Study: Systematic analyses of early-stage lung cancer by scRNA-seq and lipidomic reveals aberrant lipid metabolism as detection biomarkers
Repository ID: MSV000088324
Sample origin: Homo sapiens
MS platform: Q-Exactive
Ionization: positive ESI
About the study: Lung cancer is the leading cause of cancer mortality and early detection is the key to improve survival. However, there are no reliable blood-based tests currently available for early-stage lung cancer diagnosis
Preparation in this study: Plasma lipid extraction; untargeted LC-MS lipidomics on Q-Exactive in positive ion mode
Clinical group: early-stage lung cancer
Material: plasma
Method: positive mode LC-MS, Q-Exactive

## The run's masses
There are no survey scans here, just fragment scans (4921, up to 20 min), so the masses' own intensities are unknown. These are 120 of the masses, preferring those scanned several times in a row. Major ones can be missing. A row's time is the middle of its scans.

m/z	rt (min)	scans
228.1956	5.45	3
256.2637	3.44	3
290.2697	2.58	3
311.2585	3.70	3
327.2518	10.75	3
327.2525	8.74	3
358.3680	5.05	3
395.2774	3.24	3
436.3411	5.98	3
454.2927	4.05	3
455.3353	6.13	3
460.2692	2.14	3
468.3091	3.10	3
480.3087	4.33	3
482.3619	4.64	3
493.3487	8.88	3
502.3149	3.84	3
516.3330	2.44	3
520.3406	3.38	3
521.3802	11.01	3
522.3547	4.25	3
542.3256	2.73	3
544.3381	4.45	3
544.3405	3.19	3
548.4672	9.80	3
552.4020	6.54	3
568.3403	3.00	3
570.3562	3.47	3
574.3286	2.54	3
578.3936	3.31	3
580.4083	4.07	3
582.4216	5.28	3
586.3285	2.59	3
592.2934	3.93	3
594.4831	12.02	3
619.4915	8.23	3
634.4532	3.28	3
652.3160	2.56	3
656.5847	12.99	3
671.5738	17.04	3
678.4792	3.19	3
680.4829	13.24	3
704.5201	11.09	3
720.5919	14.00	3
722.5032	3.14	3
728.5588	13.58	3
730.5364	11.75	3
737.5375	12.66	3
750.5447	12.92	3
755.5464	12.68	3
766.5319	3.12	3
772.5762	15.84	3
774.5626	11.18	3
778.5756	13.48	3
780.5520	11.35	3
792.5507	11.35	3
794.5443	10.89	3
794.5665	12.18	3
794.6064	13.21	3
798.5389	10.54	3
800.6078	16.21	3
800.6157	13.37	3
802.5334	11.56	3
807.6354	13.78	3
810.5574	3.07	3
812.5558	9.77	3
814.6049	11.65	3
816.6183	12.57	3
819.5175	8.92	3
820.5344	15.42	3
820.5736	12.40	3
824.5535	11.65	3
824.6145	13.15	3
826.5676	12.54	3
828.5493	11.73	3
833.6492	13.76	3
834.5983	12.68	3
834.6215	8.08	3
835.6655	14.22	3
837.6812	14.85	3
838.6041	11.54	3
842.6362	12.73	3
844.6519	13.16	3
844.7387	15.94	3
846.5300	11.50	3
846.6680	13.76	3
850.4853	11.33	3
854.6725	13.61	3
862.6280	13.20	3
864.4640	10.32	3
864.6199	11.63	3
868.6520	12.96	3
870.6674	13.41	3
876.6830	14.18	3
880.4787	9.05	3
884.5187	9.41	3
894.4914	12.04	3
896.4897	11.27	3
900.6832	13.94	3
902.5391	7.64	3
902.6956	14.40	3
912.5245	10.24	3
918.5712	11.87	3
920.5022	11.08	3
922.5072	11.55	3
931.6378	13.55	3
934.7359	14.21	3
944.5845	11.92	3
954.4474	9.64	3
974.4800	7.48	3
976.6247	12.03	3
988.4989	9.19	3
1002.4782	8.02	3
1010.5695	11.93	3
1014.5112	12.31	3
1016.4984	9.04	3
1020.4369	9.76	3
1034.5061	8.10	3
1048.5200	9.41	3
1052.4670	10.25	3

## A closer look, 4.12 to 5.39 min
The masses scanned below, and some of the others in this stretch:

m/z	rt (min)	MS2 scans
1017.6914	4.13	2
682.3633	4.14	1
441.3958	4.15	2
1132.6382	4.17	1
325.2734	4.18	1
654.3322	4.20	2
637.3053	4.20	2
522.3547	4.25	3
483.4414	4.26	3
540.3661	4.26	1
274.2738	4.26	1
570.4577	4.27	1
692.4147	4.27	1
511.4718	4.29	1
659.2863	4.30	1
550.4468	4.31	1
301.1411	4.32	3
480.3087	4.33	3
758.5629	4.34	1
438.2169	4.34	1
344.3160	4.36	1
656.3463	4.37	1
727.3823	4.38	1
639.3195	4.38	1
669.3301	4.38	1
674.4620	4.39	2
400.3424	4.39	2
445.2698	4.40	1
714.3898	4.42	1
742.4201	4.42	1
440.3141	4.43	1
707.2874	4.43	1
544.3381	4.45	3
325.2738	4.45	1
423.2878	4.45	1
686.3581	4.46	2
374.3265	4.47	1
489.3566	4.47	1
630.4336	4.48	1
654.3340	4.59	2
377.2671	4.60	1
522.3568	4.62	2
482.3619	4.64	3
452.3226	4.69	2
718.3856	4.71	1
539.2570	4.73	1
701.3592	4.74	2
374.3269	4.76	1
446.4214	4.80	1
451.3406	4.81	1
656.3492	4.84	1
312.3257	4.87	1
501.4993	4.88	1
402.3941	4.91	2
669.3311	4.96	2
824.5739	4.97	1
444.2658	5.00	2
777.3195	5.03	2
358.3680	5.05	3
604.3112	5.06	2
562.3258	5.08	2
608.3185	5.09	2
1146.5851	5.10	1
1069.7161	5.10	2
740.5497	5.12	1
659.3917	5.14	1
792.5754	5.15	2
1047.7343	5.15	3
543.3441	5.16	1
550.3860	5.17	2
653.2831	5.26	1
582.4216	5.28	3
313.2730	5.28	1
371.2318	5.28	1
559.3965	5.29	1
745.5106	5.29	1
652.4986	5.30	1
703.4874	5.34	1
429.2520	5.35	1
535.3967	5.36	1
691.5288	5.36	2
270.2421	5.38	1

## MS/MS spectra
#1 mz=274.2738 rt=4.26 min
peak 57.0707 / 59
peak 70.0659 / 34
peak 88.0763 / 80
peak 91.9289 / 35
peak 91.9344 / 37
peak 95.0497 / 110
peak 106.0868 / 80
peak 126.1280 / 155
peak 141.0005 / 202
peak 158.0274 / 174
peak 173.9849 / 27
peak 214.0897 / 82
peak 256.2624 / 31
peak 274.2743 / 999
The ion is C16H36NO2+.

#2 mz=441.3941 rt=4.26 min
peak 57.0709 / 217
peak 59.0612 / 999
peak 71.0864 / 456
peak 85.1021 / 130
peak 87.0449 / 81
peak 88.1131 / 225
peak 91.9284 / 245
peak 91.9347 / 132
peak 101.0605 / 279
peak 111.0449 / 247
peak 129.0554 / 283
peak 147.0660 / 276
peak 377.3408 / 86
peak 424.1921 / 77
Likely formula C27H52O4 ([M+H]+, ion C27H53O4+). Likely class: Fatty Acyls.
Ranked candidates for C27H52O4 [M+H]+:
0.14 CCCCCCCCCCCCCOC(=O)CCCCC(=O)OCCCCCCCC (in silico)
0.86 something else
Fragment ions:
377.3408 = C25H45O2+
147.0660 = C6H11O4+
129.0554 = C6H9O3+
111.0449 = C6H7O2+
101.0605 = C5H9O2+
87.0449 = C4H7O2+
85.1021 = C6H13+
71.0864 = C5H11+
57.0709 = C4H9+

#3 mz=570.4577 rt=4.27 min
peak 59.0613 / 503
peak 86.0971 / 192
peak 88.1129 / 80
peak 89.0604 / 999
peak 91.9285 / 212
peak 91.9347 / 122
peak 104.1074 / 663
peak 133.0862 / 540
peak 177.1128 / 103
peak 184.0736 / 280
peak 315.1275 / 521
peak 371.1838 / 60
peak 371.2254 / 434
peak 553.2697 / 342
The ion is C29H64NO9+. Likely class: Organooxygen compounds. This scan alone may not settle the call.
Fragment ions:
177.1128 = C8H17O4+
133.0862 = C6H13O3+
89.0604 = C4H9O2+

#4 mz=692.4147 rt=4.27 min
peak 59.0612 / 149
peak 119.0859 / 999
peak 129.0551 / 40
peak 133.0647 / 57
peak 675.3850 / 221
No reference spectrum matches. Candidate ion formulas, none certain: C36H58N3O10+, score 0.10. Low-mass fragments fit 119.0859 C9H11+, 59.0612 C2H7N2+.

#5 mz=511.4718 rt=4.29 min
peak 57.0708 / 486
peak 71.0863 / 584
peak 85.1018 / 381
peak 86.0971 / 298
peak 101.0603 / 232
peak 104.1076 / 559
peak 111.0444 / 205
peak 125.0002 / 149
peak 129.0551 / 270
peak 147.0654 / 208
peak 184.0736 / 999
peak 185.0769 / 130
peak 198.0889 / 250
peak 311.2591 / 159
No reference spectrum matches. No confident formula. Low-mass fragments fit 104.1076 C5H14NO+, 86.0971 C5H12N+, 85.1018 C6H13+, 71.0863 C5H11+, 57.0708 C4H9+. Often a marker: 104.1076 (choline); isomers are possible.

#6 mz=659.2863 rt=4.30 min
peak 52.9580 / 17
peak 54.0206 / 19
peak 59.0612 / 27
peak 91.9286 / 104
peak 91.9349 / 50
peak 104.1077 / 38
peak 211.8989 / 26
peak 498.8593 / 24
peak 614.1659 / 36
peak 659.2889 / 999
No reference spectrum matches. No confident formula. Low-mass fragments fit 104.1077 C5H14NO+, 59.0612 C2H7N2+. Often a marker: 104.1077 (choline); isomers are possible.

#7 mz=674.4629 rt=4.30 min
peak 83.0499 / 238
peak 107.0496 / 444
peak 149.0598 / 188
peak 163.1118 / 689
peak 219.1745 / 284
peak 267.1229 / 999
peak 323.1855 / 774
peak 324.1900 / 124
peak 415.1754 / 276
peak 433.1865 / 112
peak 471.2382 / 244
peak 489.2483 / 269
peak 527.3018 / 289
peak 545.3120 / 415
Likely CC(C)(C)c1cc(CCC(=O)OCC(CO)(CO)COC(=O)CCc2cc(C(C)(C)C)c(O)c(C(C)(C)C)c2)cc(C(C)(C)C)c1O (C39H60O8, [M+NH4]+). Likely class: Benzene and substituted derivatives.
Ranked candidates for C39H60O8 [M+NH4]+:
0.76 CC(C)(C)c1cc(CCC(=O)OCC(CO)(CO)COC(=O)CCc2cc(C(C)(C)C)c(O)c(C(C)(C)C)c2)cc(C(C)(C)C)c1O
0.24 something else
Fragment ions:
545.3120 = C31H45O8+
489.2483 = C27H37O8+
433.1865 = C23H29O8+
323.1855 = C18H27O5+
267.1229 = C14H19O5+
219.1745 = C15H23O+ (*Cc1cc(C(C)(C)C)c(O)c(C(C)(C)C)c1)
163.1118 = C11H15O+
149.0598 = C9H9O2+
107.0496 = C7H7O+ hydroxybenzyl
83.0499 = C5H7O+

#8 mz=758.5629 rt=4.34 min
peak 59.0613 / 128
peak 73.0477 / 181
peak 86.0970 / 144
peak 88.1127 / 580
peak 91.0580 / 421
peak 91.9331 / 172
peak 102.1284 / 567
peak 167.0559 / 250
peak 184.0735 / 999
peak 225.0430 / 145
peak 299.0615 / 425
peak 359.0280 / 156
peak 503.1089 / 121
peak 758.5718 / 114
Best ion formula, uncertain: C42H81NO8P+.
Fragment ions:
758.5718 = C42H81NO8P+ precursor
102.1284 = C6H16N+
88.1127 = C5H14N+
86.0970 = C5H12N+

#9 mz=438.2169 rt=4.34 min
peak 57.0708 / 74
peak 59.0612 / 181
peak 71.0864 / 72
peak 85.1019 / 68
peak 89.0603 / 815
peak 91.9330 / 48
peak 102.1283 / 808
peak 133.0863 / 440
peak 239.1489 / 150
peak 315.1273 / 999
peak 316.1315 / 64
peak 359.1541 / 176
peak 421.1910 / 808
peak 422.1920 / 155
The ion is C21H38Cl2NO4+. Likely class: Benzene and substituted derivatives.
Fragment ions:
421.1910 = C21H35Cl2O4+
359.1541 = C19H29Cl2O2+
85.1019 = C6H13+
71.0864 = C5H11+
57.0708 = C4H9+

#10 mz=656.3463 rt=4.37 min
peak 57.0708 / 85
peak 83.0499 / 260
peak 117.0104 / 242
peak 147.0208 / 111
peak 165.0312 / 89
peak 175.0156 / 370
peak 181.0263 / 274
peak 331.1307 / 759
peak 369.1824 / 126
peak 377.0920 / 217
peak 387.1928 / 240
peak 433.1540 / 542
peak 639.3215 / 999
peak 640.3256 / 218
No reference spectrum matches. No confident formula. Mass differences fit NH3 to 639.3215. Low-mass fragments fit 57.0708 C4H9+.

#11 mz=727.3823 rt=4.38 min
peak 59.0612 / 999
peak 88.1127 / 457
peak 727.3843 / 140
Best ion formula, uncertain: C36H61N2O9P2+. This ion alone may not settle the call.
Fragment ions:
727.3843 = C36H61N2O9P2+ precursor
88.1127 = C5H14N+
59.0612 = C2H7N2+

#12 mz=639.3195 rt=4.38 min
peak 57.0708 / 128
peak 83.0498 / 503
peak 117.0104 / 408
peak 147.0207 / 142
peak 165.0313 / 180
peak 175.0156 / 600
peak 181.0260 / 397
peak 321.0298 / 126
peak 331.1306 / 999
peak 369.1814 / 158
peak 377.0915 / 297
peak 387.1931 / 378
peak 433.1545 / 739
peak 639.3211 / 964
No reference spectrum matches. No confident formula. Low-mass fragments fit 57.0708 C4H9+.

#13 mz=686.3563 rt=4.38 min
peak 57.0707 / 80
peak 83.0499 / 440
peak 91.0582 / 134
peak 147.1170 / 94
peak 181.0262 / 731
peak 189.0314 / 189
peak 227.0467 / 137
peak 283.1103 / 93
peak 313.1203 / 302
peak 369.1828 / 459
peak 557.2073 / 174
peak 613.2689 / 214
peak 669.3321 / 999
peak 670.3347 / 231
Likely formula C34H54O9P2 ([M+NH4]+, ion C34H58NO9P2+).
Fragment ions:
669.3321 = C34H55O9P2+
613.2689 = C30H47O9P2+
557.2073 = C26H39O9P2+
369.1828 = C19H30O5P+
313.1203 = C15H22O5P+
283.1103 = C14H20O4P+
227.0467 = C10H12O4P+
189.0314 = C7H10O4P+
181.0262 = C5H10O5P+
147.1170 = C11H15+
83.0499 = C5H7O+
57.0707 = C4H9+

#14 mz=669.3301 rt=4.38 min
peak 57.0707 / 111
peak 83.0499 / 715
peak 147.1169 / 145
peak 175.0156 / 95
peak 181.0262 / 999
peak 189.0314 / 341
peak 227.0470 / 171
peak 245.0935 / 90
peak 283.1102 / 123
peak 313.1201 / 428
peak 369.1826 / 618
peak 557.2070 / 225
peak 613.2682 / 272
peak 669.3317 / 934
Elutes with scan 13, and together they fit one molecule, C34H54O9P2, as [M+NH4]+ there and [M+H]+ here. So this ion is probably C34H55O9P2+.
Ranked candidates for C34H54O9P2 [M+H]+:
0.19 COP(=O)(OCC1(CO)COP(=O)(Oc2ccc(C(C)(C)C)cc2C(C)(C)C)OC1)Oc1ccc(C(C)(C)C)cc1C(C)(C)C (in silico)
0.81 something else
Fragment ions:
669.3317 = C34H55O9P2+ precursor
613.2682 = C30H47O9P2+
557.2070 = C26H39O9P2+
369.1826 = C19H30O5P+
313.1201 = C15H22O5P+
283.1102 = C14H20O4P+
245.0935 = C11H18O4P+
227.0470 = C10H12O4P+
189.0314 = C7H10O4P+
181.0262 = C5H10O5P+
175.0156 = C6H8O4P+
147.1169 = C11H15+
83.0499 = C5H7O+
57.0707 = C4H9+

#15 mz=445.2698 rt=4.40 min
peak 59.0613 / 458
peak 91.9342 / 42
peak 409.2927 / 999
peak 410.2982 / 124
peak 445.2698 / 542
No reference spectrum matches. No confident formula. Mass differences fit HCl to 409.2927. Low-mass fragments fit 59.0613 C2H7N2+.

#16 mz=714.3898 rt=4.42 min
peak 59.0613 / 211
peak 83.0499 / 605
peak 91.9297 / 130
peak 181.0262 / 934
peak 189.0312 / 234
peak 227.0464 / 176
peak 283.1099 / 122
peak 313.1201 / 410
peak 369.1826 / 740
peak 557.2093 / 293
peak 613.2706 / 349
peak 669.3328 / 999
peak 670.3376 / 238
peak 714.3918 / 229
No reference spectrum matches. No confident formula. Mass differences fit C2H7N to 669.3328. Low-mass fragments fit 59.0613 C2H7N2+.

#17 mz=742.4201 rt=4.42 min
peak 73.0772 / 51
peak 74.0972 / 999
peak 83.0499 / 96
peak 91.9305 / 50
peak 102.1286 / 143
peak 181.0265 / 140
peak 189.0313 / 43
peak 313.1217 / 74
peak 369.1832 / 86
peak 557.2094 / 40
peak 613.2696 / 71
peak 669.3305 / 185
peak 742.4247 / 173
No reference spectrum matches. No confident formula. Low-mass fragments fit 102.1286 C6H16N+, 74.0972 C4H12N+, 73.0772 C3H9N2+.

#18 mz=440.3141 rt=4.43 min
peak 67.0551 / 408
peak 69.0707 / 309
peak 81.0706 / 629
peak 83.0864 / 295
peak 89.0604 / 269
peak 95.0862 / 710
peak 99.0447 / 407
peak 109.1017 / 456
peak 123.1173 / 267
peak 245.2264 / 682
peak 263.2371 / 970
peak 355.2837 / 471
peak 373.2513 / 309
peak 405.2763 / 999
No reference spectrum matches. Candidate ion formulas, none certain: C21H47NO6P+, score 0.26. Low-mass fragments fit 123.1173 C9H15+, 109.1017 C8H13+, 95.0862 C7H11+, 89.0604 C4H9O2+, 83.0864 C6H11+, 81.0706 C6H9+, 69.0707 C5H9+, 67.0551 C5H7+. Often a marker: 89.0604 (polyethylene glycol unit); isomers are possible.

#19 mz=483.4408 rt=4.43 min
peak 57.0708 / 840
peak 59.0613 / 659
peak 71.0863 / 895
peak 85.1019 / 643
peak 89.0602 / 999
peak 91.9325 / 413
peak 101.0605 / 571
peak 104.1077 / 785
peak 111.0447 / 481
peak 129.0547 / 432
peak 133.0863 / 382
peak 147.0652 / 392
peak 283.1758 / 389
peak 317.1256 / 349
Likely formula C30H58O4 ([M+H]+, ion C30H59O4+). Likely class: Fatty Acyls. This scan alone may not settle the call.
Ranked candidates for C30H58O4 [M+H]+:
0.21 bis(10-methylundecyl) hexanedioate, CC(C)CCCCCCCCCOC(=O)CCCCC(=O)OCCCCCCCCCC(C)C
0.08 didodecyl hexanedioate, CCCCCCCCCCCCOC(=O)CCCCC(=O)OCCCCCCCCCCCC
0.04 bis(2-ethyldecyl) hexanedioate, CCCCCCCCC(CC)COC(=O)CCCCC(=O)OCC(CC)CCCCCCCC
0.04 bis(2-butyloctyl) hexanedioate, CCCCCCC(CCCC)COC(=O)CCCCC(=O)OCC(CCCC)CCCCCC
0.63 something else
Fragment ions:
147.0652 = C6H11O4+
129.0547 = C6H9O3+
111.0447 = C6H7O2+
101.0605 = C5H9O2+
85.1019 = C6H13+
71.0863 = C5H11+
57.0708 = C4H9+

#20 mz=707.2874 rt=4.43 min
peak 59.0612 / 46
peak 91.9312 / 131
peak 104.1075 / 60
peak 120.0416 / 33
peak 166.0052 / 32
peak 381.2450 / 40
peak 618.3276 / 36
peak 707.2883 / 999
Comes out with scan 13, and together they fit one molecule, C34H54O9P2, as [M+NH4]+ there and [M+K]+ here. That would make the ion C34H54KO9P2+.

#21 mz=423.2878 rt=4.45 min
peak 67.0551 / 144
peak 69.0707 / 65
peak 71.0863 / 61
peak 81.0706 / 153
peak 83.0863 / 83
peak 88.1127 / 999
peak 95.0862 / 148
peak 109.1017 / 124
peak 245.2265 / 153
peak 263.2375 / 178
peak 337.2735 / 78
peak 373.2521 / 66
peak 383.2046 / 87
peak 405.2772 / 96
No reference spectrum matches. Candidate ion formulas, none certain: C23H39N2O5+, score 0.30. Low-mass fragments fit 109.1017 C8H13+, 95.0862 C7H11+, 88.1127 C5H14N+, 83.0863 C6H11+, 81.0706 C6H9+, 71.0863 C5H11+, 69.0707 C5H9+, 67.0551 C5H7+.

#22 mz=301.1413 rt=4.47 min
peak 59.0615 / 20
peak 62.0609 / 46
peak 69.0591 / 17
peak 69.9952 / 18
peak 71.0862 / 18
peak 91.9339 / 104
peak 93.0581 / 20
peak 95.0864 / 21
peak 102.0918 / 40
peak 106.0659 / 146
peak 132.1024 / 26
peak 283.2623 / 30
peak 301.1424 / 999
Best ion formula, uncertain: C13H21N2O6+. The call may need more than this one scan.
Fragment ions:
301.1424 = C13H21N2O6+ precursor
132.1024 = C6H14NO2+
106.0659 = C7H8N+
102.0918 = C5H12NO+
95.0864 = C7H11+
71.0862 = C5H11+
62.0609 = C2H8NO+
59.0615 = C2H7N2+

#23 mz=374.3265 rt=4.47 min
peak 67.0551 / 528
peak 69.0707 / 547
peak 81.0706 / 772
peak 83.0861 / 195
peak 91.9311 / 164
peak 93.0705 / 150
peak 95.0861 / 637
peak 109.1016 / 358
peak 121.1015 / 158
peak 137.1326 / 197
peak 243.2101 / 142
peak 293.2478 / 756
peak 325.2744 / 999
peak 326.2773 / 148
Likely formula C21H40O4 ([M+NH4]+, ion C21H44NO4+).
Fragment ions:
325.2744 = C20H37O3+
293.2478 = C19H33O2+
243.2101 = C18H27+
137.1326 = C10H17+
121.1015 = C9H13+
109.1016 = C8H13+
95.0861 = C7H11+
93.0705 = C7H9+
83.0861 = C6H11+
81.0706 = C6H9+
69.0707 = C5H9+
67.0551 = C5H7+

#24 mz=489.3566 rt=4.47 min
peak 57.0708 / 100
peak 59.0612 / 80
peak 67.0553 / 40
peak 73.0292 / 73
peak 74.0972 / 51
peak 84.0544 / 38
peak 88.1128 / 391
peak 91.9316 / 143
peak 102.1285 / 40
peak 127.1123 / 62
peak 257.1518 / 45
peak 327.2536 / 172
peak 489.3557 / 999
Best ion formula, uncertain: C28H50NaO5+. This ion alone may not settle the call.

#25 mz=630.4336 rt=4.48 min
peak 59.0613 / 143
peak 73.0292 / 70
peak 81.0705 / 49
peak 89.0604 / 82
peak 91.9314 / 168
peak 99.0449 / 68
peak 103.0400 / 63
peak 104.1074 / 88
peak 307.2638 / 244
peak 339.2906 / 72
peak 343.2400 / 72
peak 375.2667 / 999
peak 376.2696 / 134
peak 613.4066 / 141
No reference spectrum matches. No confident formula. Mass differences fit NH3 to 613.4066. Low-mass fragments fit 104.1074 C5H14NO+, 103.0400 C4H7O3+, 89.0604 C4H9O2+, 73.0292 C3H5O2+, 59.0613 C2H7N2+.

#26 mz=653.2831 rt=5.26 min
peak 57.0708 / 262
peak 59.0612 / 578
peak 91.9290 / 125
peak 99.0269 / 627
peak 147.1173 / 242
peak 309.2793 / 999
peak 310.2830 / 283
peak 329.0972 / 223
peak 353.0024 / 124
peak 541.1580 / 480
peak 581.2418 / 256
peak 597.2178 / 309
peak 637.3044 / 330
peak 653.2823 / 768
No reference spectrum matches. No confident formula. Low-mass fragments fit 147.1173 C11H15+, 59.0612 C2H7N2+, 57.0708 C4H9+.

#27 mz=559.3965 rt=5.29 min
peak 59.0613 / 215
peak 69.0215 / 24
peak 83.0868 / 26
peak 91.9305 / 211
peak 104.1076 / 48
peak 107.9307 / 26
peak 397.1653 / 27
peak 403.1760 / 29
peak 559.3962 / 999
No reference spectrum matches. No confident formula. Low-mass fragments fit 104.1076 C5H14NO+, 83.0868 C6H11+, 59.0613 C2H7N2+. Often a marker: 104.1076 (choline); isomers are possible.

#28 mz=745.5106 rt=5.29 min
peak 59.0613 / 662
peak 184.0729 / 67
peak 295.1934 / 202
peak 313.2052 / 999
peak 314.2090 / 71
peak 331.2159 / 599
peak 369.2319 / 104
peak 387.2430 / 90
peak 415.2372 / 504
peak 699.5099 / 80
Best ion formula, uncertain: C38H74NaO12+. This ion alone may not settle the call.
Fragment ions:
699.5099 = C37H72NaO10+
387.2430 = C20H35O7+
369.2319 = C20H33O6+
331.2159 = C17H31O6+
313.2052 = C17H29O5+
295.1934 = C17H27O4+

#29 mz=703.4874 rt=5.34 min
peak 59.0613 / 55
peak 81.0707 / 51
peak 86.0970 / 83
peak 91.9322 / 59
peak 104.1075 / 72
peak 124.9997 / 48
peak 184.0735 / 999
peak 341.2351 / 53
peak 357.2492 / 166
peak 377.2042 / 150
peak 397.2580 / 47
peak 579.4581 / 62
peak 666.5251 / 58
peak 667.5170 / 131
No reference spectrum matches. No confident formula. Mass differences fit HCl to 667.5170. Low-mass fragments fit 104.1075 C5H14NO+, 86.0970 C5H12N+, 81.0707 C6H9+, 59.0613 C2H7N2+.

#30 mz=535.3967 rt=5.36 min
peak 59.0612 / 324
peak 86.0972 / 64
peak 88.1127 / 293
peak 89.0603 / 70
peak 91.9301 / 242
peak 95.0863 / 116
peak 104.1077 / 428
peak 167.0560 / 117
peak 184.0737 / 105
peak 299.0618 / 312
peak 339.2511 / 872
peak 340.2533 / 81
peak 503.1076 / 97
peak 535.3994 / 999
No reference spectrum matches. No confident formula. Low-mass fragments fit 104.1077 C5H14NO+, 95.0863 C7H11+, 89.0603 C4H9O2+, 88.1127 C5H14N+, 86.0972 C5H12N+, 59.0612 C2H7N2+. Often a marker: 104.1077 (choline); isomers are possible.

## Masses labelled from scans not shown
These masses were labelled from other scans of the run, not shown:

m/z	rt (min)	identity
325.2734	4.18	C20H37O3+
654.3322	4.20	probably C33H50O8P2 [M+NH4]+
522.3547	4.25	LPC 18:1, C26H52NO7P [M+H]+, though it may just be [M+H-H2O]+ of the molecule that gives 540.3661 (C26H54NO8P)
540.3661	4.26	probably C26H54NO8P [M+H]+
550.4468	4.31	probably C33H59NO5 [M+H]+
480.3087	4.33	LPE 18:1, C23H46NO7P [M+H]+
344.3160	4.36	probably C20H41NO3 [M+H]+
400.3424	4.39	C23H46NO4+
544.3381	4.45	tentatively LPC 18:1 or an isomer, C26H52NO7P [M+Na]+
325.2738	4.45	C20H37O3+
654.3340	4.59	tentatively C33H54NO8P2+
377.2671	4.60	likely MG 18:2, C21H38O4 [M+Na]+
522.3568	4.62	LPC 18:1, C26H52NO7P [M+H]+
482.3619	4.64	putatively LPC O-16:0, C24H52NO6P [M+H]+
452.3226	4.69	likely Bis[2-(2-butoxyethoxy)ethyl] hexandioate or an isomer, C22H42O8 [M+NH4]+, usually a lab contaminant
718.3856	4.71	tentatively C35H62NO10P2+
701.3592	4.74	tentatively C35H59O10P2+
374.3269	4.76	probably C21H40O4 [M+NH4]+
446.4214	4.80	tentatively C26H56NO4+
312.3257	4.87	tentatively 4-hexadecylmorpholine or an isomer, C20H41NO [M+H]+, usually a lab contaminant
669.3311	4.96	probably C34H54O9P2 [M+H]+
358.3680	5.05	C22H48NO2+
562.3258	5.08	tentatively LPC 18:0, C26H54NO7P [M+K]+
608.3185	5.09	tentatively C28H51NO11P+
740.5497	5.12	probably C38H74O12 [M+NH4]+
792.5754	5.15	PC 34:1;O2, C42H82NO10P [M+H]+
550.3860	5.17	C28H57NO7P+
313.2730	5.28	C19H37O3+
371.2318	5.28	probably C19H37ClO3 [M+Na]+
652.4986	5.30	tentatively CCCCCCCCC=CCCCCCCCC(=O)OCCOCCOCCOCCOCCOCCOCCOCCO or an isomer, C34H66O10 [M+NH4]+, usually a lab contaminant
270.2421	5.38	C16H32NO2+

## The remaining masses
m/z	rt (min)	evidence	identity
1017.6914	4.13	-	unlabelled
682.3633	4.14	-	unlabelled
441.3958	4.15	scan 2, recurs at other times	probably C27H52O4 [M+H]+ (perhaps background, or a peak's tail)
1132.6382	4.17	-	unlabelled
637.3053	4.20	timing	probably [M+H]+ of the molecule that gives 654.3322 (C33H50O8P2)
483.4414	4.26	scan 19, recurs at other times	probably C30H58O4 [M+H]+ (perhaps background, or a peak's tail)
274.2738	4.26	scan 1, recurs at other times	probably C16H36NO2+ (perhaps background, or a peak's tail)
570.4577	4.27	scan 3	probably C29H64NO9+
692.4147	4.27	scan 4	unlabelled
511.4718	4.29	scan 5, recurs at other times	unlabelled (perhaps background, or a peak's tail)
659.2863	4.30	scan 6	unlabelled
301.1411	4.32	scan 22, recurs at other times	tentatively C13H21N2O6+ (perhaps background, or a peak's tail)
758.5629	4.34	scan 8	tentatively C42H81NO8P+
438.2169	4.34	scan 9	C21H38Cl2NO4+
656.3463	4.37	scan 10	unlabelled
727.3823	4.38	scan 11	tentatively C36H61N2O9P2+
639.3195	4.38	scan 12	unlabelled
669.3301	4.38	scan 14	probably C34H54O9P2 [M+H]+
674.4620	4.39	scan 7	likely CC(C)(C)c1cc(CCC(=O)OCC(CO)(CO)COC(=O)CCc2cc(C(C)(C)C)c(O)c(C(C)(C)C)c2)cc(C(C)(C)C)c1O, C39H60O8 [M+NH4]+, usually a lab contaminant
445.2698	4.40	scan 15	unlabelled
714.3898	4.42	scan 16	unlabelled
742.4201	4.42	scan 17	unlabelled
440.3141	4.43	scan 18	unlabelled
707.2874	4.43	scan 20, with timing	probably [M+K]+ of the molecule that gives 669.3301 (C34H54O9P2)
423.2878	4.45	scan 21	unlabelled
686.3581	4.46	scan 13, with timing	probably [M+NH4]+ of the molecule that gives 669.3301 (C34H54O9P2)
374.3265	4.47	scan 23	probably C21H40O4 [M+NH4]+
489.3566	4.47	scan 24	tentatively C28H50NaO5+
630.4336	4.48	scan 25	unlabelled
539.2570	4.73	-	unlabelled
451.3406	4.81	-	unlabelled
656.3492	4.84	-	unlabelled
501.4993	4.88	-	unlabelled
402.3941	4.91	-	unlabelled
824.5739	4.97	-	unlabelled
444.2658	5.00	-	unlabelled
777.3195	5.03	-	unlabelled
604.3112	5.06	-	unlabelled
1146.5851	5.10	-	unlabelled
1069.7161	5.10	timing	probably [2M+Na]+ of the molecule that gives 562.3258 (tentatively LPC 18:0)
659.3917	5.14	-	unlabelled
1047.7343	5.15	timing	probably [2M+H]+ of the molecule that gives 562.3258 (tentatively LPC 18:0)
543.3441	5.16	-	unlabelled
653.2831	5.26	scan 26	unlabelled
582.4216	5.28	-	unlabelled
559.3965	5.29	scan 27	unlabelled
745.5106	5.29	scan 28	tentatively C38H74NaO12+
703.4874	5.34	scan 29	unlabelled
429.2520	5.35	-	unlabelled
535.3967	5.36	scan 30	unlabelled
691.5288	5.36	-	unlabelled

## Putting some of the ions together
- At 4.20 min, 2 masses probably come from one molecule, C33H50O8P2: 654.3322 [M+NH4]+ and 637.3053 [M+H]+.
- At 4.38 min, 3 masses probably come from one molecule, C34H54O9P2: 669.3301 [M+H]+, 686.3581 [M+NH4]+ and 707.2874 [M+K]+.
- At 5.08 min, 3 masses probably come from one molecule, tentatively LPC 18:0 (C26H54NO7P): 562.3258 [M+K]+, 1047.7343 [2M+H]+ and 1069.7161 [2M+Na]+.